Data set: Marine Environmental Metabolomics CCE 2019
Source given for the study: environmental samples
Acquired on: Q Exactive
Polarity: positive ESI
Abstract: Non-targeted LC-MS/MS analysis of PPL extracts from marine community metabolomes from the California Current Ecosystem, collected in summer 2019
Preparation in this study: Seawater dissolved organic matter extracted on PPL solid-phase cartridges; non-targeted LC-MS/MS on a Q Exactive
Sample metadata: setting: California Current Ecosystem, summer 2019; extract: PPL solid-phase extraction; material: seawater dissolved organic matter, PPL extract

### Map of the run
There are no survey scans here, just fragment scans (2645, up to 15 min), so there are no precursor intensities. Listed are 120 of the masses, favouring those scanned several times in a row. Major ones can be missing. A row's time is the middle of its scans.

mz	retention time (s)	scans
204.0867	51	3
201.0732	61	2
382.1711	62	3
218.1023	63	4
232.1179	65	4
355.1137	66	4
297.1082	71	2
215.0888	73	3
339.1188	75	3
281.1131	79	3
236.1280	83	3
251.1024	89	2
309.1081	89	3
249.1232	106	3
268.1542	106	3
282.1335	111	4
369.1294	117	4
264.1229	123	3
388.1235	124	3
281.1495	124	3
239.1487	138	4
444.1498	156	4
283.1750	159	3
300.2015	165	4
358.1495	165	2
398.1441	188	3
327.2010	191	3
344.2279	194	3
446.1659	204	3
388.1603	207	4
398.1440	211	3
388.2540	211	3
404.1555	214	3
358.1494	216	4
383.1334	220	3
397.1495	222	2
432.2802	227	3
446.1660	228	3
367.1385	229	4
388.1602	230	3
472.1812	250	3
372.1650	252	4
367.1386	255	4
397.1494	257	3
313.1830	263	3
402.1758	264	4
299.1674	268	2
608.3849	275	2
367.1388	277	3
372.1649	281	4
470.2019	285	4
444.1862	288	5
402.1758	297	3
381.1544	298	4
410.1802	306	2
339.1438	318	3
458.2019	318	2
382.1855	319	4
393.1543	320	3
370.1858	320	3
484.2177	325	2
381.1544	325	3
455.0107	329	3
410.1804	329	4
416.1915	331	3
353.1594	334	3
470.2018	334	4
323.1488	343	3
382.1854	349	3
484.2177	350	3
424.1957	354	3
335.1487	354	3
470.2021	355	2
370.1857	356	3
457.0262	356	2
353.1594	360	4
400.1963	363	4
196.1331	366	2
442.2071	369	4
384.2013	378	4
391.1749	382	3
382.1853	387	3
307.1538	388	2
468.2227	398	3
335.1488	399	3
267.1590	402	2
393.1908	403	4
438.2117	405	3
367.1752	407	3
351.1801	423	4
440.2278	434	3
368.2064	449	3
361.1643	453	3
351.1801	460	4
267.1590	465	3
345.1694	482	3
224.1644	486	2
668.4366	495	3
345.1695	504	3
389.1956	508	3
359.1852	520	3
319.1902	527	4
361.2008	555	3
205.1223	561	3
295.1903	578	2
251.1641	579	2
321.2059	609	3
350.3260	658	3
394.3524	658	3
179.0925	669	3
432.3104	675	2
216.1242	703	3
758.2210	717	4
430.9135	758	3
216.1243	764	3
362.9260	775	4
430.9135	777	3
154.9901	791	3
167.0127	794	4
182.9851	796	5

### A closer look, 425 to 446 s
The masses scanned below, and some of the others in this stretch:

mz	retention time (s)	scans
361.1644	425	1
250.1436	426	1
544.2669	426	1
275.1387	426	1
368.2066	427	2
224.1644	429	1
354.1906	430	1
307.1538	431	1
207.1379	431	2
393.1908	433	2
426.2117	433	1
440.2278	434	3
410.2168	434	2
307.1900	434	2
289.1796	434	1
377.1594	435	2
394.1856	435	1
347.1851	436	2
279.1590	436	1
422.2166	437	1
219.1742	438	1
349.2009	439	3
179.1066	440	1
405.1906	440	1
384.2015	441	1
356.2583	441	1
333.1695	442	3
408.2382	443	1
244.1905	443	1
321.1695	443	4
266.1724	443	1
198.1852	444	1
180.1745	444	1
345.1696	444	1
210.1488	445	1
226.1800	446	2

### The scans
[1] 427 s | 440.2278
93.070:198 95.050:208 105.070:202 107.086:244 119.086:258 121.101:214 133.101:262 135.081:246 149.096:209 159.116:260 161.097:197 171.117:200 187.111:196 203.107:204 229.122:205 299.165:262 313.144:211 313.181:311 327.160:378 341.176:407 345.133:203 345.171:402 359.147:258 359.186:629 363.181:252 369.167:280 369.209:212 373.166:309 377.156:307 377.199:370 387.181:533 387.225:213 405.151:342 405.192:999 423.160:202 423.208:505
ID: The ion is C22H34NO8+. Estimated probability 1.00.
Peak assignments: m/z 93.070 C7H9+ | m/z 95.050 C6H7O+ | m/z 105.070 C8H9+ | m/z 107.086 C8H11+ | m/z 119.086 C9H11+ | m/z 149.096 C10H13O+ | m/z 171.117 C13H15+ | m/z 203.107 C13H15O2+ | m/z 229.122 C15H17O2+ | m/z 299.165 C19H23O3+ | m/z 313.144 C19H21O4+ | m/z 313.181 C20H25O3+ | m/z 327.160 C20H23O4+ | m/z 341.176 C21H25O4+ | m/z 345.133 C19H21O6+ | m/z 345.171 C20H25O5+ | m/z 359.186 C21H27O5+ | m/z 363.181 C20H27O6+ loss of C2H7NO2 | m/z 373.166 C21H25O6+ | m/z 387.181 C22H27O6+ loss of 2 H2O + NH3 | m/z 387.225 C19H33NO7+• | m/z 405.192 C22H29O7+ loss of H2O + NH3

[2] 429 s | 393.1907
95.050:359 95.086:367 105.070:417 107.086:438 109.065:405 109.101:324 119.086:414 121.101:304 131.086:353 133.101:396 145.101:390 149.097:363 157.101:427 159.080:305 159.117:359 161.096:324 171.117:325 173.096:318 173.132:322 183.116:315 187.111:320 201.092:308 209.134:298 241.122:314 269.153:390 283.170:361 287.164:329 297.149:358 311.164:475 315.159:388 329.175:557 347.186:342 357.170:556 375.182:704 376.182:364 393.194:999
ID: The ion is C21H29O7+. Estimated probability 1.00. Class: Prenol lipids.
Peak assignments: m/z 95.050 C6H7O+ | m/z 95.086 C7H11+ | m/z 105.070 C8H9+ | m/z 107.086 C8H11+ | m/z 109.065 C7H9O+ | m/z 109.101 C8H13+ | m/z 119.086 C9H11+ | m/z 131.086 C10H11+ | m/z 149.097 C10H13O+ | m/z 159.080 C11H11O+ | m/z 171.117 C13H15+ | m/z 173.132 C13H17+ | m/z 187.111 C13H15O+ | m/z 201.092 C13H13O2+ | m/z 209.134 C16H17+ | m/z 241.122 C16H17O2+ | m/z 283.170 C19H23O2+ | m/z 287.164 C18H23O3+ | m/z 297.149 C19H21O3+ | m/z 311.164 C20H23O3+ | m/z 329.175 C20H25O4+ loss of CH2O2 + H2O | m/z 347.186 C20H27O5+ loss of CH2O2 | m/z 357.170 C21H25O5+ loss of 2 H2O | m/z 375.182 C21H27O6+ loss of H2O | m/z 393.194 precursor

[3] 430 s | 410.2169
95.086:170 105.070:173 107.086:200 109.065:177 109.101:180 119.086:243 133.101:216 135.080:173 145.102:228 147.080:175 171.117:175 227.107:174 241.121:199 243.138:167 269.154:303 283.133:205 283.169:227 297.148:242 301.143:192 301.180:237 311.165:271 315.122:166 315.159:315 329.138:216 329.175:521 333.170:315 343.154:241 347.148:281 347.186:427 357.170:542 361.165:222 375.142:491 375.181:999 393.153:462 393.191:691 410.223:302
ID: Likely formula C21H28O7 ([M+NH4]+, ion C21H32NO7+). Estimated probability 0.97.
Peak assignments: m/z 95.086 C7H11+ | m/z 105.070 C8H9+ | m/z 107.086 C8H11+ | m/z 109.065 C7H9O+ | m/z 109.101 C8H13+ | m/z 119.086 C9H11+ | m/z 147.080 C10H11O+ | m/z 171.117 C13H15+ | m/z 243.138 C16H19O2+ | m/z 269.154 C18H21O2+ | m/z 283.133 C18H19O3+ | m/z 283.169 C19H23O2+ | m/z 301.180 C19H25O3+ | m/z 311.165 C20H23O3+ | m/z 315.159 C19H23O4+ | m/z 329.175 C20H25O4+ | m/z 333.170 C19H25O5+ loss of C2H7NO2 | m/z 343.154 C20H23O5+ | m/z 347.186 C20H27O5+ loss of CH5NO2 | m/z 357.170 C21H25O5+ loss of 2 H2O + NH3 | m/z 361.165 C20H25O6+ | m/z 375.181 C21H27O6+ loss of H2O + NH3 | m/z 393.191 C21H29O7+ loss of NH3 | m/z 410.223 precursor

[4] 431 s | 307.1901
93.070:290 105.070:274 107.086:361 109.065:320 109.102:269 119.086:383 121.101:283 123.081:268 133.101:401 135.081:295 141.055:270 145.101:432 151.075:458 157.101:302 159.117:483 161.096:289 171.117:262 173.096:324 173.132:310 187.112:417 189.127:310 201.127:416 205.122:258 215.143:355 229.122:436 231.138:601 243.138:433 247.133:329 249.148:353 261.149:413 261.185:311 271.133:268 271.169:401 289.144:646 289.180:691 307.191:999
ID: The ion is C18H27O4+. Estimated probability 1.00.
Peak assignments: m/z 93.070 C7H9+ | m/z 105.070 C8H9+ | m/z 107.086 C8H11+ | m/z 109.065 C7H9O+ | m/z 109.102 C8H13+ | m/z 119.086 C9H11+ | m/z 123.081 C8H11O+ | m/z 141.055 C7H9O3+ | m/z 151.075 C9H11O2+ | m/z 171.117 C13H15+ | m/z 173.132 C13H17+ | m/z 187.112 C13H15O+ | m/z 189.127 C13H17O+ | m/z 201.127 C14H17O+ | m/z 205.122 C13H17O2+ | m/z 215.143 C15H19O+ loss of C3H8O3 | m/z 229.122 C15H17O2+ | m/z 231.138 C15H19O2+ loss of C3H8O2 | m/z 243.138 C16H19O2+ | m/z 247.133 C15H19O3+ loss of C3H8O | m/z 249.148 C15H21O3+ loss of C3H6O | m/z 261.149 C16H21O3+ loss of C2H6O | m/z 261.185 C17H25O2+ loss of CH2O2 | m/z 271.169 C18H23O2+ loss of 2 H2O | m/z 289.180 C18H25O3+ loss of H2O | m/z 307.191 precursor

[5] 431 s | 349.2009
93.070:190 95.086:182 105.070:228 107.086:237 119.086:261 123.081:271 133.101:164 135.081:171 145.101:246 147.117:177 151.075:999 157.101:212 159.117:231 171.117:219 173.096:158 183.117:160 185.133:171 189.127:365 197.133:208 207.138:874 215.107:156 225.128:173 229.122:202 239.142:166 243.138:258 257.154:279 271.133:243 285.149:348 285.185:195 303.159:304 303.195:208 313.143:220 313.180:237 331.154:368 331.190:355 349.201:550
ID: The ion is C20H29O5+. Estimated probability 1.00.
Peak assignments: m/z 93.070 C7H9+ | m/z 95.086 C7H11+ | m/z 105.070 C8H9+ | m/z 107.086 C8H11+ | m/z 119.086 C9H11+ | m/z 123.081 C8H11O+ | m/z 147.117 C11H15+ | m/z 151.075 C9H11O2+ | m/z 171.117 C13H15+ | m/z 183.117 C14H15+ | m/z 185.133 C14H17+ | m/z 189.127 C13H17O+ | m/z 197.133 C15H17+ | m/z 207.138 C13H19O2+ | m/z 215.107 C14H15O2+ | m/z 229.122 C15H17O2+ | m/z 243.138 C16H19O2+ | m/z 257.154 C17H21O2+ loss of C3H8O3 | m/z 271.133 C17H19O3+ | m/z 285.149 C18H21O3+ | m/z 285.185 C19H25O2+ loss of CH2O2 + H2O | m/z 303.159 C18H23O4+ loss of C2H6O | m/z 303.195 C19H27O3+ loss of CH2O2 | m/z 313.180 C20H25O3+ loss of 2 H2O | m/z 331.190 C20H27O4+ loss of H2O | m/z 349.201 precursor

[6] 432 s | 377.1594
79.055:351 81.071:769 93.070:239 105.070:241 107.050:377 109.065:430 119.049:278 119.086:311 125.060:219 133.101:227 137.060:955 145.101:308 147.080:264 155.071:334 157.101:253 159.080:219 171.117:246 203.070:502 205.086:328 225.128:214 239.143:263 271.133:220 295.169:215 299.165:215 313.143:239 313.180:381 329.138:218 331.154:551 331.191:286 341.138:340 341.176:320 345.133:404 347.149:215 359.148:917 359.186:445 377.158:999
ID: Precursor loses CH2O to 347.149, CH4O to 345.133, CH2O2 to 331.154, CH2O2 + H2O to 313.143. Low-mass fragments fit 155.071 C8H11O3+, 125.060 C7H9O2+, 119.086 C9H11+, 109.065 C7H9O+, 107.050 C7H7O+, 105.070 C8H9+, 93.070 C7H9+, 81.071 C6H9+, 79.055 C6H7+.

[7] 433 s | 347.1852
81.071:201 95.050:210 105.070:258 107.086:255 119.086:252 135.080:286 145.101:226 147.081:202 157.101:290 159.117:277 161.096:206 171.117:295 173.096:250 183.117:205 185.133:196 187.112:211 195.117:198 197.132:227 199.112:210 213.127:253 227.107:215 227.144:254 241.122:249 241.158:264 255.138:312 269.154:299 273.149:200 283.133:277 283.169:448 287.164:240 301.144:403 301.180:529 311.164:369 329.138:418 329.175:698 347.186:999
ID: The ion is C20H27O5+. Estimated probability 1.00.
Peak assignments: m/z 81.071 C6H9+ | m/z 95.050 C6H7O+ | m/z 105.070 C8H9+ | m/z 107.086 C8H11+ | m/z 119.086 C9H11+ | m/z 147.081 C10H11O+ | m/z 171.117 C13H15+ | m/z 183.117 C14H15+ | m/z 185.133 C14H17+ | m/z 187.112 C13H15O+ | m/z 195.117 C15H15+ | m/z 197.132 C15H17+ | m/z 199.112 C14H15O+ | m/z 213.127 C15H17O+ | m/z 227.107 C15H15O2+ | m/z 227.144 C16H19O+ | m/z 241.122 C16H17O2+ | m/z 241.158 C17H21O+ | m/z 255.138 C17H19O2+ loss of C3H8O3 | m/z 269.154 C18H21O2+ loss of C2H6O3 | m/z 273.149 C17H21O3+ loss of C3H6O2 | m/z 283.133 C18H19O3+ | m/z 283.169 C19H23O2+ loss of CH2O2 + H2O | m/z 287.164 C18H23O3+ loss of C2H4O2 | m/z 301.144 C18H21O4+ loss of C2H6O | m/z 301.180 C19H25O3+ loss of CH2O2 | m/z 311.164 C20H23O3+ loss of 2 H2O | m/z 329.175 C20H25O4+ loss of H2O | m/z 347.186 precursor

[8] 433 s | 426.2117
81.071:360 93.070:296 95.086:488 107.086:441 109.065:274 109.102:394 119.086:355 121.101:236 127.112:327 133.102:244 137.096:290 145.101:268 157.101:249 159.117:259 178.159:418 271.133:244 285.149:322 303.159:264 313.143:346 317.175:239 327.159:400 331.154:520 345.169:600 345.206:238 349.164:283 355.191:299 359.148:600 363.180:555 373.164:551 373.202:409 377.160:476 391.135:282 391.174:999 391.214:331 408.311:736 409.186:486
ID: The ion is C21H32NO8+. Estimated probability 0.99.
Peak assignments: m/z 81.071 C6H9+ | m/z 93.070 C7H9+ | m/z 95.086 C7H11+ | m/z 107.086 C8H11+ | m/z 109.065 C7H9O+ | m/z 109.102 C8H13+ | m/z 119.086 C9H11+ | m/z 127.112 C8H15O+ | m/z 137.096 C9H13O+ | m/z 178.159 C12H20N+ | m/z 285.149 C18H21O3+ | m/z 303.159 C18H23O4+ | m/z 313.143 C19H21O4+ | m/z 317.175 C19H25O4+ | m/z 327.159 C20H23O4+ | m/z 363.180 C20H27O6+ loss of CH5NO2 | m/z 377.160 C20H25O7+ | m/z 409.186 C21H29O8+ loss of NH3

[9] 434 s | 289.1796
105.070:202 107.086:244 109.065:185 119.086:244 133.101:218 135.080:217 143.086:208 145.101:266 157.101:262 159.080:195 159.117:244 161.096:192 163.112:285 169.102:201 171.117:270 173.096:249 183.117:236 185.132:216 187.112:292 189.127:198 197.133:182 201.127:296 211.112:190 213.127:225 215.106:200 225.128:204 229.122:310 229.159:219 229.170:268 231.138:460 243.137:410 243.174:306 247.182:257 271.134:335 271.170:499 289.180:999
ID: The ion is C18H25O3+. Estimated probability 0.98.
Peak assignments: m/z 105.070 C8H9+ | m/z 107.086 C8H11+ | m/z 109.065 C7H9O+ | m/z 119.086 C9H11+ | m/z 143.086 C11H11+ | m/z 159.080 C11H11O+ | m/z 163.112 C11H15O+ | m/z 169.102 C13H13+ | m/z 171.117 C13H15+ | m/z 183.117 C14H15+ | m/z 185.132 C14H17+ | m/z 187.112 C13H15O+ | m/z 189.127 C13H17O+ | m/z 197.133 C15H17+ loss of C3H8O3 | m/z 201.127 C14H17O+ loss of C4H8O2 | m/z 211.112 C15H15O+ | m/z 213.127 C15H17O+ loss of C3H8O2 | m/z 215.106 C14H15O2+ loss of C4H10O | m/z 225.128 C16H17O+ | m/z 229.122 C15H17O2+ loss of C3H8O | m/z 229.159 C16H21O+ loss of C2H4O2 | m/z 231.138 C15H19O2+ loss of C3H6O | m/z 271.170 C18H23O2+ loss of H2O | m/z 289.180 precursor
Structure candidates for C18H24O3 [M+H]+, most likely first: CC(=O)C=CC=C(C)C=CC1=C(C)C(=O)C(O)CC1(C)C: 0.07 | Hynapene B, CC1=C(C=CC=CC(=O)O)C2C(C)CC(C)CC2CC1=O: 0.04 | not listed: 0.89

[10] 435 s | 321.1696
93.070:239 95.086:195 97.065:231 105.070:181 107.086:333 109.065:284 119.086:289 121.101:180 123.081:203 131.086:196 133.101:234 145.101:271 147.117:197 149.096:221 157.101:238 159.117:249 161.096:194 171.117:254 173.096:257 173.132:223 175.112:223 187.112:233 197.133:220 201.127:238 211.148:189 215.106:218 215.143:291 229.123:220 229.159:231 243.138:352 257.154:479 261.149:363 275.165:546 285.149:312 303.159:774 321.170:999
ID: Likely formula C18H24O5 ([M+H]+, ion C18H25O5+). Estimated probability 0.89.
Peak assignments: m/z 93.070 C7H9+ | m/z 95.086 C7H11+ | m/z 97.065 C6H9O+ | m/z 105.070 C8H9+ | m/z 107.086 C8H11+ | m/z 109.065 C7H9O+ | m/z 119.086 C9H11+ | m/z 123.081 C8H11O+ | m/z 131.086 C10H11+ | m/z 147.117 C11H15+ | m/z 149.096 C10H13O+ | m/z 171.117 C13H15+ | m/z 173.132 C13H17+ | m/z 175.112 C12H15O+ | m/z 187.112 C13H15O+ | m/z 197.133 C15H17+ | m/z 201.127 C14H17O+ | m/z 211.148 C16H19+ | m/z 215.106 C14H15O2+ | m/z 215.143 C15H19O+ | m/z 229.123 C15H17O2+ loss of C3H8O3 | m/z 229.159 C16H21O+ loss of C2H4O4 | m/z 243.138 C16H19O2+ loss of C2H6O3 | m/z 257.154 C17H21O2+ loss of CH2O2 + H2O | m/z 261.149 C16H21O3+ loss of C2H4O2 | m/z 275.165 C17H23O3+ loss of CH2O2 | m/z 285.149 C18H21O3+ loss of 2 H2O | m/z 303.159 C18H23O4+ loss of H2O | m/z 321.170 precursor

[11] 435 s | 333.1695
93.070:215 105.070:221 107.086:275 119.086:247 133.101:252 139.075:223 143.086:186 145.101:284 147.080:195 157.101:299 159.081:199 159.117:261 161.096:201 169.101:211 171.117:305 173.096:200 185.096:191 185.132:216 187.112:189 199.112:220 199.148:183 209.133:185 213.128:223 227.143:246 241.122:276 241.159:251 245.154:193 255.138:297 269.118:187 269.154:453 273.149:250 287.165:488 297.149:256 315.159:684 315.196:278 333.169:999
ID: The ion is C19H25O5+. Estimated probability 1.00.
Peak assignments: m/z 93.070 C7H9+ | m/z 105.070 C8H9+ | m/z 107.086 C8H11+ | m/z 119.086 C9H11+ | m/z 139.075 C8H11O2+ | m/z 143.086 C11H11+ | m/z 147.080 C10H11O+ | m/z 159.081 C11H11O+ | m/z 169.101 C13H13+ | m/z 171.117 C13H15+ | m/z 185.096 C13H13O+ | m/z 185.132 C14H17+ | m/z 187.112 C13H15O+ | m/z 199.112 C14H15O+ | m/z 199.148 C15H19+ | m/z 209.133 C16H17+ | m/z 213.128 C15H17O+ | m/z 227.143 C16H19O+ | m/z 241.122 C16H17O2+ loss of C3H8O3 | m/z 241.159 C17H21O+ loss of C2H4O4 | m/z 245.154 C16H21O2+ loss of C3H4O3 | m/z 255.138 C17H19O2+ loss of C2H6O3 | m/z 269.118 C17H17O3+ | m/z 269.154 C18H21O2+ loss of CH2O2 + H2O | m/z 273.149 C17H21O3+ loss of C2H4O2 | m/z 287.165 C18H23O3+ loss of CH2O2 | m/z 297.149 C19H21O3+ loss of 2 H2O | m/z 315.159 C19H23O4+ loss of H2O | m/z 333.169 precursor

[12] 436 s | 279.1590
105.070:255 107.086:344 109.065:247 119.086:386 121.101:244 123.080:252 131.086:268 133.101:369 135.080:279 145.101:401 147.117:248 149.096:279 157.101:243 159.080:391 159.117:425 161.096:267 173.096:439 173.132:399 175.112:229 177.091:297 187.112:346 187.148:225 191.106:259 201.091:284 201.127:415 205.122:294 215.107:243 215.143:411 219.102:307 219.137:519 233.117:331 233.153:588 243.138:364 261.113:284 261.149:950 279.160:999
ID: Likely formula C16H22O4 ([M+H]+, ion C16H23O4+). Estimated probability 0.89.
Peak assignments: m/z 105.070 C8H9+ | m/z 107.086 C8H11+ | m/z 109.065 C7H9O+ | m/z 119.086 C9H11+ | m/z 123.080 C8H11O+ | m/z 131.086 C10H11+ | m/z 147.117 C11H15+ | m/z 149.096 C10H13O+ | m/z 159.080 C11H11O+ | m/z 173.132 C13H17+ | m/z 175.112 C12H15O+ | m/z 177.091 C11H13O2+ | m/z 187.112 C13H15O+ loss of C3H8O3 | m/z 187.148 C14H19+ loss of C2H4O4 | m/z 191.106 C12H15O2+ loss of C4H8O2 | m/z 201.091 C13H13O2+ | m/z 201.127 C14H17O+ loss of C2H6O3 | m/z 205.122 C13H17O2+ loss of C3H6O2 | m/z 215.107 C14H15O2+ | m/z 215.143 C15H19O+ loss of CH2O2 + H2O | m/z 219.102 C13H15O3+ loss of C3H8O | m/z 233.117 C14H17O3+ loss of C2H6O | m/z 243.138 C16H19O2+ loss of 2 H2O | m/z 261.149 C16H21O3+ loss of H2O | m/z 279.160 precursor

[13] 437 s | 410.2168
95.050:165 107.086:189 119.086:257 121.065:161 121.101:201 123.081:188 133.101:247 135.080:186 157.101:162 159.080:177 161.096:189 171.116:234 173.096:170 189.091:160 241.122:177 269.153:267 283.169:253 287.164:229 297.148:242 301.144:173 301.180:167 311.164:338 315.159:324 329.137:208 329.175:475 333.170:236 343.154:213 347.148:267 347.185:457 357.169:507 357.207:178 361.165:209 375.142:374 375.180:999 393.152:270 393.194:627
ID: Likely formula C21H28O7 ([M+NH4]+, ion C21H32NO7+). Estimated probability 0.94.
Peak assignments: m/z 95.050 C6H7O+ | m/z 107.086 C8H11+ | m/z 119.086 C9H11+ | m/z 121.065 C8H9O+ | m/z 123.081 C8H11O+ | m/z 159.080 C11H11O+ | m/z 171.116 C13H15+ | m/z 189.091 C12H13O2+ | m/z 269.153 C18H21O2+ | m/z 283.169 C19H23O2+ | m/z 297.148 C19H21O3+ | m/z 301.144 C18H21O4+ | m/z 301.180 C19H25O3+ | m/z 333.170 C19H25O5+ loss of C2H7NO2 | m/z 343.154 C20H23O5+ | m/z 347.185 C20H27O5+ loss of CH5NO2 | m/z 361.165 C20H25O6+ | m/z 375.180 C21H27O6+ loss of H2O + NH3

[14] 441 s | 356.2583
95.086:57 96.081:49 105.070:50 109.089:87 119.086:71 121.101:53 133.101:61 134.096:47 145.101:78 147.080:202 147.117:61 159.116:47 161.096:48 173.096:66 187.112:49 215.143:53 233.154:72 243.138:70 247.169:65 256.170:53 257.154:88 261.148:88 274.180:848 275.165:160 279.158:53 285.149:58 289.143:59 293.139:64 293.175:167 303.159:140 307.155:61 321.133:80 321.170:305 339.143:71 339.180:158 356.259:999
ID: Low-mass fragments fit 147.117 C11H15+, 147.080 C10H11O+, 119.086 C9H11+, 105.070 C8H9+, 96.081 C6H10N+, 95.086 C7H11+.

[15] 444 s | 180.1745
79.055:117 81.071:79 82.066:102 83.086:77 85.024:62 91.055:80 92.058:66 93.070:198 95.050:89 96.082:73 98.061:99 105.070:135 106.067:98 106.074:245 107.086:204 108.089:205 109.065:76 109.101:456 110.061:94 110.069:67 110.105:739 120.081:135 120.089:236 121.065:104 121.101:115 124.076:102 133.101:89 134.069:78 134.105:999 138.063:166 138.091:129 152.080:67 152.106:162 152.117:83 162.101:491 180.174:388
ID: Ion formula probably C12H22N+. May be an in-source fragment.

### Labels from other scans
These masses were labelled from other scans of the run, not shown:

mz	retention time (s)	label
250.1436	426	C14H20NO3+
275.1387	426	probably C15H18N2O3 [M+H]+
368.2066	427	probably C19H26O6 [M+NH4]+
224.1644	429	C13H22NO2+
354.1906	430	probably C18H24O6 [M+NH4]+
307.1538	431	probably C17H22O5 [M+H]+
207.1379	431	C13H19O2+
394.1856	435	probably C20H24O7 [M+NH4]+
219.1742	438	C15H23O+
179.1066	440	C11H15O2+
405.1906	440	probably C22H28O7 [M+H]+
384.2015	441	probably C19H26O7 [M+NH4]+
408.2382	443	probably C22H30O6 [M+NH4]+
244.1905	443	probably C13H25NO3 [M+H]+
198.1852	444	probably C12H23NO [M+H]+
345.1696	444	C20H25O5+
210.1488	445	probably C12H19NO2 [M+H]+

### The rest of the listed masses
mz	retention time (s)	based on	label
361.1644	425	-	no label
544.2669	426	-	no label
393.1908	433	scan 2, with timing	probably [M+H]+ of the molecule that gives 410.2168 (C21H28O7)
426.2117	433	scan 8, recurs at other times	C21H32NO8+ (perhaps background, or a peak's tail)
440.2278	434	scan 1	C22H34NO8+
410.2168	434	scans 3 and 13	probably C21H28O7 [M+NH4]+
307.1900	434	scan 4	C18H27O4+
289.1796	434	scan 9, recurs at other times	C18H25O3+ (perhaps background, or a peak's tail)
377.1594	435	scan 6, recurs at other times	no label (perhaps background, or a peak's tail)
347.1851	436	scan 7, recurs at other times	C20H27O5+ (perhaps background, or a peak's tail)
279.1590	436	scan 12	probably C16H22O4 [M+H]+
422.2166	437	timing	probably [M+NH4]+ of the molecule that gives 405.1906 (C22H28O7)
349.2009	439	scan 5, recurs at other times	C20H29O5+ (perhaps background, or a peak's tail)
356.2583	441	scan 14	no label
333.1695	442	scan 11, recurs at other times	C19H25O5+ (perhaps background, or a peak's tail)
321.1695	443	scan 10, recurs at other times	probably C18H24O5 [M+H]+ (perhaps background, or a peak's tail)
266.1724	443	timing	probably [M+Na]+ of the molecule that gives 244.1905 (C13H25NO3)
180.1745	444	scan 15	tentatively C12H22N+
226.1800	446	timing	probably [M+H-H2O]+ of the molecule that gives 244.1905 (C13H25NO3)

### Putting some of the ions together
- At 434 s, 2 masses probably come from one molecule, C21H28O7: 410.2168 [M+NH4]+ and 393.1908 [M+H]+.
- At 440 s, 2 masses probably come from one molecule, C22H28O7: 405.1906 [M+H]+ and 422.2166 [M+NH4]+.
- At 443 s, 3 masses probably come from one molecule, C13H25NO3: 244.1905 [M+H]+, 266.1724 [M+Na]+ and 226.1800 [M+H-H2O]+.